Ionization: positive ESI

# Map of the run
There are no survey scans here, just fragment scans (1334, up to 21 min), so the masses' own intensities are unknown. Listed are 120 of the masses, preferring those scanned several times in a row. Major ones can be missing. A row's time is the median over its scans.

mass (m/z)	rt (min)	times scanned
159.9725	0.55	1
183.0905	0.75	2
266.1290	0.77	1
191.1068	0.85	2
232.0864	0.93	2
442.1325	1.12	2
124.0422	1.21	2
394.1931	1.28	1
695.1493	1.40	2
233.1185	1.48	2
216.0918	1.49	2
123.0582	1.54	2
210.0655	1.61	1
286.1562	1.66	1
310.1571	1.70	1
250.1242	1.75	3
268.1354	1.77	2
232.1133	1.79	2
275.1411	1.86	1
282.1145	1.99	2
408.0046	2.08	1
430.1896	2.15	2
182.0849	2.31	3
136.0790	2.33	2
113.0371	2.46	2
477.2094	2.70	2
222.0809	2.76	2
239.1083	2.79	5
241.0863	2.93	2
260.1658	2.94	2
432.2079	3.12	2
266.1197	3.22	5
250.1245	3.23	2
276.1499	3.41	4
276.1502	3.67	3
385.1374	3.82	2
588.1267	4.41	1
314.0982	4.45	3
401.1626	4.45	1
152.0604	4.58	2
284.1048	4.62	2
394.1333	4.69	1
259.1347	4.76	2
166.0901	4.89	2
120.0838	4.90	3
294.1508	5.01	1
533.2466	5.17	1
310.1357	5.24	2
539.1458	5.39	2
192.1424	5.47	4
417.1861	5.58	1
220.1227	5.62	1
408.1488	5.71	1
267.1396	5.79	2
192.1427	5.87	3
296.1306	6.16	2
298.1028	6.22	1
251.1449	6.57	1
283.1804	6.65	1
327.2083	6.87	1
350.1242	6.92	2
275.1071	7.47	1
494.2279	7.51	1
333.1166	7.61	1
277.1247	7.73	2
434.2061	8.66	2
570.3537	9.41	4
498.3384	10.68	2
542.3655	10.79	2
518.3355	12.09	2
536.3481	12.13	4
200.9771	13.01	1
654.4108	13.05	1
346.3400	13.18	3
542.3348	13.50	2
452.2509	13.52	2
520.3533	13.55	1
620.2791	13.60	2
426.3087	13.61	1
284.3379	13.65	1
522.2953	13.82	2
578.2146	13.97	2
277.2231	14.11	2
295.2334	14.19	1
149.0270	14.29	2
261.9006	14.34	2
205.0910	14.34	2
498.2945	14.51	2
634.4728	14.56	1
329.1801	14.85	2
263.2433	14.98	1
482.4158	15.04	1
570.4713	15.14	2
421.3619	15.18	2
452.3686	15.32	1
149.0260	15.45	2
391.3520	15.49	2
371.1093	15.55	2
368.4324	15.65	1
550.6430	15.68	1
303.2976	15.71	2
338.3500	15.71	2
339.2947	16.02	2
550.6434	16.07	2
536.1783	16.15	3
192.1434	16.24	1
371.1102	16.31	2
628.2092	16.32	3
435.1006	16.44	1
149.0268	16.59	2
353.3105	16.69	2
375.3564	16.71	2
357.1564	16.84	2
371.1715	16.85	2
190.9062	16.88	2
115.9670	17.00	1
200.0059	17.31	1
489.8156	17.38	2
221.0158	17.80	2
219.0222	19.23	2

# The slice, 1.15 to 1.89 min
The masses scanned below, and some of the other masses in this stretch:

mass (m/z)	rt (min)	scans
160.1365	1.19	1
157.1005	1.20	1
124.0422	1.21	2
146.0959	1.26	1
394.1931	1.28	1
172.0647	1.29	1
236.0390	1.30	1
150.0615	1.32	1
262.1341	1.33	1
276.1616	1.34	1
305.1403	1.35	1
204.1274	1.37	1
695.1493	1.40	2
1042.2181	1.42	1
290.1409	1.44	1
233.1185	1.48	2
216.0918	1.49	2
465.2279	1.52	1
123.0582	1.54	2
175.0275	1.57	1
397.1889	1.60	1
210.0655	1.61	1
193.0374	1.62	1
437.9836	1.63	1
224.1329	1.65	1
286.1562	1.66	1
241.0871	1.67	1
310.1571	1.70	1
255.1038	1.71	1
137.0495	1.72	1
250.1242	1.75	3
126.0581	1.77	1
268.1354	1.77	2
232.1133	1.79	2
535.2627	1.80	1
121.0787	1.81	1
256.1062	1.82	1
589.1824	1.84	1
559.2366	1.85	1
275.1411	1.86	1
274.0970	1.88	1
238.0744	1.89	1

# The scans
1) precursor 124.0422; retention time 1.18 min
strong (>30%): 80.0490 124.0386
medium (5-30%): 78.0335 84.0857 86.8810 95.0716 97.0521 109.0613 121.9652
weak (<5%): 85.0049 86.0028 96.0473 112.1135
C6H6NO2+; most likely C6H5NO2 as [M+H]+. No structure assigned. (p = 0.77).
Possible structures for C6H5NO2 [M+H]+ (probability): nicotinic acid, O=C(O)c1cccnc1, p=46%; Isonicotinic acid, O=C(O)c1ccncc1, p=8%; something else, p=46%
Peak assignments: m/z 124.0386 C6H6NO2+ (precursor); m/z 80.0490 C5H6N+; m/z 78.0335 C5H4N+

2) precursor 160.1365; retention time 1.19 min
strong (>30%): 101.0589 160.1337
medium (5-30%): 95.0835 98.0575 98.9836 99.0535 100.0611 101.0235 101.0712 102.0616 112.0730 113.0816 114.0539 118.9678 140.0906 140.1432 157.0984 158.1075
Tentative composition C8H18NO2+. A better scan would help confirm this.

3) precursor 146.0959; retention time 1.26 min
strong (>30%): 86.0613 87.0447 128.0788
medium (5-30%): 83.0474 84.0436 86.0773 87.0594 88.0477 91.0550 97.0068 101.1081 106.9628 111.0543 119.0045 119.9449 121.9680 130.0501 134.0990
Small ions: 87.0447 C4H7O2+. No formula scored well. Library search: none.

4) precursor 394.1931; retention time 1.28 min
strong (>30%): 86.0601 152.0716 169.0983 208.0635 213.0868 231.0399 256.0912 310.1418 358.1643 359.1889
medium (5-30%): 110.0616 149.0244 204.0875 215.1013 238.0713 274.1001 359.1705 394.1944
Small ions: 86.0601 C4H8NO+. No formula scored well. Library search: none.

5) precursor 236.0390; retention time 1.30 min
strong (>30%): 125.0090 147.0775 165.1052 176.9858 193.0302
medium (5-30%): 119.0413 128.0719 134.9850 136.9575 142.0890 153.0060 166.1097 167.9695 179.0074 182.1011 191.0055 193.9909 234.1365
Mass differences fit C3H6 to 193.9909, HNCO to 193.0302. No formula scored well. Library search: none.

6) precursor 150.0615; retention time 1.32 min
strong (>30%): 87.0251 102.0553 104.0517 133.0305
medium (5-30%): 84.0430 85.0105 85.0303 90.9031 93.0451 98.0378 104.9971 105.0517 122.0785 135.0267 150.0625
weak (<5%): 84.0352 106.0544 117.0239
[M+H]+ of C5H11NO2S, probably Methionine, CSCCC(N)C(=O)O. (p = 0.88). Likely class: Carboxylic acids and derivatives.
Possible structures for C5H11NO2S [M+H]+ (probability): Methionine, CSCCC(N)C(=O)O, p=88%; something else, p=12%
Peak assignments: m/z 133.0305 C5H9O2S+; m/z 104.0517 C4H10NS+; m/z 102.0553 C4H8NO2+; m/z 87.0251 C4H7S+; m/z 85.0303 C4H5O2+; m/z 85.0105 C4H5S+; m/z 84.0430 C4H6NO+

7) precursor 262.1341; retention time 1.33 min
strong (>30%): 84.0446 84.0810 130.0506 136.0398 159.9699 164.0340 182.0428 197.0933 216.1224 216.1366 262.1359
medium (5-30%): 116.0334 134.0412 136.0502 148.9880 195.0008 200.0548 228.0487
Small ions: 84.0810 C5H10N+. Often a marker: 84.0810 (lysine or pipecolate immonium); isomers are possible. No formula scored well. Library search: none.

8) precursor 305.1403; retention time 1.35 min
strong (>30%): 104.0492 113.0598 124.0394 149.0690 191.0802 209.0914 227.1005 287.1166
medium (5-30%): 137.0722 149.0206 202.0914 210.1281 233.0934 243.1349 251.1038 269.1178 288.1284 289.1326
Mass differences fit 2 H2O to 269.1178, 3 H2O to 251.1038. No formula scored well. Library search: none.

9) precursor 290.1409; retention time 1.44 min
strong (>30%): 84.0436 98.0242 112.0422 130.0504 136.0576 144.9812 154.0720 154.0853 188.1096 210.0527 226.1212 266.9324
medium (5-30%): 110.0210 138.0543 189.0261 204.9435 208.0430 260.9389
Mass differences fit CH2O2 + H2O to 226.1212. No formula scored well. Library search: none.

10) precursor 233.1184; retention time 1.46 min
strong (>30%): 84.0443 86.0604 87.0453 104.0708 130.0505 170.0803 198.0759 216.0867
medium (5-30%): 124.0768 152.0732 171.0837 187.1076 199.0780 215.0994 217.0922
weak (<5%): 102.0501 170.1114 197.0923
Small ions: 87.0453 C4H7O2+, 86.0604 C4H8NO+. No formula scored well. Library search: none.

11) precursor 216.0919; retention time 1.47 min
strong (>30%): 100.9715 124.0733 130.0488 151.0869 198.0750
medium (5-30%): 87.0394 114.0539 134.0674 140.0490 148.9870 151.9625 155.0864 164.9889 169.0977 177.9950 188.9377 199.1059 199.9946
No formula scored well. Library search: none.

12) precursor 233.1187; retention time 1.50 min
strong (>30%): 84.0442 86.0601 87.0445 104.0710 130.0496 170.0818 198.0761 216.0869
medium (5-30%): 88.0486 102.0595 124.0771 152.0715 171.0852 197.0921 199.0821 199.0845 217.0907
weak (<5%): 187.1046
Small ions: 87.0445 C4H7O2+, 86.0601 C4H8NO+. No formula scored well. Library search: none.

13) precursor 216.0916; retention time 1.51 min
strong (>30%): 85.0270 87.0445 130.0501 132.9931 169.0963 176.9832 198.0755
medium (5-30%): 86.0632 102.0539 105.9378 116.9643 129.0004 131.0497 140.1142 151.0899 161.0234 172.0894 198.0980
No formula scored well. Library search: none.

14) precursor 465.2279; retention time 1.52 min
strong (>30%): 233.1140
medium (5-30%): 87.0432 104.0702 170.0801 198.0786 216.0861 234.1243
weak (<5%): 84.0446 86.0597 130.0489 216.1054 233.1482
Tentative composition C18H33N4O10+. This ion alone may not settle the call. (p = 0.62).
Peak assignments: m/z 234.1243 C12H16N3O2+; m/z 233.1140 C9H17N2O5+; m/z 216.0861 C9H14NO5+; m/z 104.0702 C4H10NO2+; m/z 87.0432 C4H7O2+

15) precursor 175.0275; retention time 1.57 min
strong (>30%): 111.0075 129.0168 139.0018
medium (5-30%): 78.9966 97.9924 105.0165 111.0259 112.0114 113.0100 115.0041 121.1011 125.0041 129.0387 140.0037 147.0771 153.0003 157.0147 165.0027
Mass differences fit H2O to 157.0147, C2H4O2 to 115.0041. No formula scored well. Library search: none.

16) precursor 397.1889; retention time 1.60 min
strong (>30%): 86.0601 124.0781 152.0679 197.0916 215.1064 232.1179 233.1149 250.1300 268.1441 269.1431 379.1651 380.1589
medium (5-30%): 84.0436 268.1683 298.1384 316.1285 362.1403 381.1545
Mass differences fit NH3 to 380.1589, C5H7NO3 to 268.1441. Small ions: 86.0601 C4H8NO+. No formula scored well. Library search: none.

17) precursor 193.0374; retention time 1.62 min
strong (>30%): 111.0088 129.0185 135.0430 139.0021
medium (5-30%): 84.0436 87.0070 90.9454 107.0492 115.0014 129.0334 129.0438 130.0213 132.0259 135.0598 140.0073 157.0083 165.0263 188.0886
Tentatively Citric acid, O=C(O)CC(O)(CC(=O)O)C(=O)O (C6H8O7, [M+H]+). A better scan would help confirm this. (p = 0.53).
Possible structures for C6H8O7 [M+H]+ (probability): Citric acid, O=C(O)CC(O)(CC(=O)O)C(=O)O, p=53%; something else, p=47%
Peak assignments: m/z 129.0185 C5H5O4+; m/z 115.0014 C4H3O4+; m/z 111.0088 C5H3O3+; m/z 87.0070 C3H3O3+

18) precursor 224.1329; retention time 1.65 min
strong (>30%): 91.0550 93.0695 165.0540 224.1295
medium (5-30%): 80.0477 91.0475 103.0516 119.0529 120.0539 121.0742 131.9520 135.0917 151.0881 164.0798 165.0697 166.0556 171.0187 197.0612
Tentative composition C12H18NO3+. A better scan would help confirm this. (p = 0.87).
Peak assignments: m/z 224.1295 C12H18NO3+ (precursor); m/z 165.0540 C9H9O3+; m/z 93.0695 C7H9+; m/z 91.0550 C7H7+; m/z 80.0477 C5H6N+

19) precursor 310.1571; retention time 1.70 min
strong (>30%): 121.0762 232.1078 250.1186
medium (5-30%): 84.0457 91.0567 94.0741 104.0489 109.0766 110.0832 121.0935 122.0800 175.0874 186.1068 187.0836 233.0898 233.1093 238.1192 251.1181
Mass differences fit C6H6 to 232.1078. Small ions: 84.0457 C4H6NO+. No formula scored well. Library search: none.

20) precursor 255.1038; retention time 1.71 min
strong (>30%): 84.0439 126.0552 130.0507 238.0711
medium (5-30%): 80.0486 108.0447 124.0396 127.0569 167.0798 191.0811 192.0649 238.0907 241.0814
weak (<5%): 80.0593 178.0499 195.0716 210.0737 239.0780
C8H19N2O5S+ fits the precursor's mass; [M+H]+ of C8H18N2O5S. Structure not assigned.
Peak assignments: m/z 130.0507 C5H8NO3+; m/z 126.0552 C6H8NO2+; m/z 124.0396 C6H6NO2+; m/z 108.0447 C6H6NO+; m/z 84.0439 C4H6NO+; m/z 80.0486 C5H6N+

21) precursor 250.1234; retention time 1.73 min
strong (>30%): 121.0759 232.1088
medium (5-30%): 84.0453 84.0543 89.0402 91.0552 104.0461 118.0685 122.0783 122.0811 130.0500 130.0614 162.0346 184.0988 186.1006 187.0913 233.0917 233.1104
Tentative composition C12H16N3O3+. (p = 0.79).
Peak assignments: m/z 233.0917 C12H13N2O3+; m/z 232.1088 C12H14N3O2+; m/z 184.0988 C9H14NO3+; m/z 130.0614 C4H8N3O2+; m/z 130.0500 C5H8NO3+; m/z 121.0759 C7H9N2+; m/z 91.0552 C7H7+; m/z 89.0402 C7H5+; m/z 84.0543 C3H6N3+; m/z 84.0453 C4H6NO+

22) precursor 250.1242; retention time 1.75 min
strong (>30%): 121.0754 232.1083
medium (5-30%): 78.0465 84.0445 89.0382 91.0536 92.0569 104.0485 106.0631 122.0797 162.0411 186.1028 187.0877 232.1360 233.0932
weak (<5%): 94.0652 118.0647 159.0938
C12H16N3O3+; most likely C12H15N3O3 as [M+H]+. No structure assigned. (p = 0.73).
Peak assignments: m/z 233.0932 C12H13N2O3+; m/z 232.1083 C12H14N3O2+; m/z 187.0877 C11H11N2O+; m/z 186.1028 C11H12N3+; m/z 121.0754 C7H9N2+; m/z 118.0647 C8H8N+; m/z 104.0485 C7H6N+; m/z 91.0536 C7H7+; m/z 89.0382 C7H5+; m/z 84.0445 C4H6NO+

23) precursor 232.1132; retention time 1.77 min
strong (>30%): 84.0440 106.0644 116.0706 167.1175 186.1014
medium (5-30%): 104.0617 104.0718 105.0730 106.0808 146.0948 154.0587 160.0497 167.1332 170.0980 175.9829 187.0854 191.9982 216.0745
Small ions: 116.0706 C5H10NO2+, 104.0718 C4H10NO2+. No formula scored well. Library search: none.

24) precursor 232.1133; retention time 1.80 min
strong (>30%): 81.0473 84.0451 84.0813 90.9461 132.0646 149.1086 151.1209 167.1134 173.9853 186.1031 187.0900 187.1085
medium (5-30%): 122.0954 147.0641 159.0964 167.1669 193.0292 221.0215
Mass differences fit CH3NO to 187.0900. Small ions: 84.0813 C5H10N+, 84.0451 C4H6NO+. Often a marker: 84.0813 (lysine or pipecolate immonium), 84.0451 (glutamate or glutamine fragment); isomers are possible. No formula scored well. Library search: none.

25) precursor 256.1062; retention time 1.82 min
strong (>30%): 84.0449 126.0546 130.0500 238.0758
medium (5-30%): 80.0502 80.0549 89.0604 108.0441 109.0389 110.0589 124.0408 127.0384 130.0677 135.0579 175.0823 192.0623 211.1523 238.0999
Tentative composition C9H14N5O4+. (p = 0.59).
Peak assignments: m/z 175.0823 C5H11N4O3+; m/z 130.0500 C5H8NO3+; m/z 127.0384 C6H7O3+; m/z 126.0546 C6H8NO2+; m/z 124.0408 C6H6NO2+; m/z 109.0389 C5H5N2O+; m/z 108.0441 C6H6NO+; m/z 89.0604 C4H9O2+; m/z 84.0449 C4H6NO+; m/z 80.0502 C5H6N+

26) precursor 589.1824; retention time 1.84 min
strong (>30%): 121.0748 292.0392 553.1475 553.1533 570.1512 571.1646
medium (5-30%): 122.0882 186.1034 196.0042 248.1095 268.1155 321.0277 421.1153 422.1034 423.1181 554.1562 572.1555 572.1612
Mass differences fit NH3 to 572.1555, H2O to 571.1646, 2 H2O to 553.1533. No formula scored well. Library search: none.

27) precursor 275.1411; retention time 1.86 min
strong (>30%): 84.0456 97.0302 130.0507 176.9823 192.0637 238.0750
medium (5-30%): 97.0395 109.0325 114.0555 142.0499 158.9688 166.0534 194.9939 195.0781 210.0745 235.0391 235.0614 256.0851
Small ions: 97.0302 C5H5O2+, 84.0456 C4H6NO+. Often a marker: 84.0456 (glutamate or glutamine fragment); isomers are possible. No formula scored well. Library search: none.

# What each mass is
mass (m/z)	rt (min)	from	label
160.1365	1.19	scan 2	tentatively C8H18NO2+
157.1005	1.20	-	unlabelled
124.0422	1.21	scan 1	probably C6H5NO2 [M+H]+
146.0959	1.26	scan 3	unlabelled
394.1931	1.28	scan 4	unlabelled
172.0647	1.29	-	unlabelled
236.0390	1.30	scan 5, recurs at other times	unlabelled (perhaps background, or a peak's tail)
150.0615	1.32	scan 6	likely Methionine, C5H11NO2S [M+H]+
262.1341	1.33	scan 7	unlabelled
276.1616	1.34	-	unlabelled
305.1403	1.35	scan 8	unlabelled
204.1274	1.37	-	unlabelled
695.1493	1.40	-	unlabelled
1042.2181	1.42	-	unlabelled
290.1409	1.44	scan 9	unlabelled
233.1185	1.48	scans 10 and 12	unlabelled
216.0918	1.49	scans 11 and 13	unlabelled
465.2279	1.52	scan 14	tentatively C18H33N4O10+
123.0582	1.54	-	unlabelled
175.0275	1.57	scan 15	unlabelled
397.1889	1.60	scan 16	unlabelled
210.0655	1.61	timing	probably [M+NH4]+ of the molecule that gives 193.0374 (tentatively Citric acid)
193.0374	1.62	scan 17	tentatively Citric acid, C6H8O7 [M+H]+
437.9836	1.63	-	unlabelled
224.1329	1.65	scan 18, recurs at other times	tentatively C12H18NO3+ (perhaps background, or a peak's tail)
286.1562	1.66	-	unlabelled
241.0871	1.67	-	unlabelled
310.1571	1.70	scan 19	unlabelled
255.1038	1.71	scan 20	probably C8H18N2O5S [M+H]+
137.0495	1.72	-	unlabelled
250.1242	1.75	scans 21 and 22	probably C12H15N3O3 [M+H]+
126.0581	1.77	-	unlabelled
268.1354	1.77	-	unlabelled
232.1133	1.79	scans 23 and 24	unlabelled
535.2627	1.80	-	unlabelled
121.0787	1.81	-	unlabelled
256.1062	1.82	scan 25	tentatively C9H14N5O4+
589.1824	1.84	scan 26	unlabelled
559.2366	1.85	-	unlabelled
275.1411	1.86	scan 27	unlabelled
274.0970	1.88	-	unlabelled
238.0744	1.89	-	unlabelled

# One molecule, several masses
- At 1.62 min, 2 masses probably come from one molecule, tentatively Citric acid (C6H8O7): 193.0374 [M+H]+ and 210.0655 [M+NH4]+.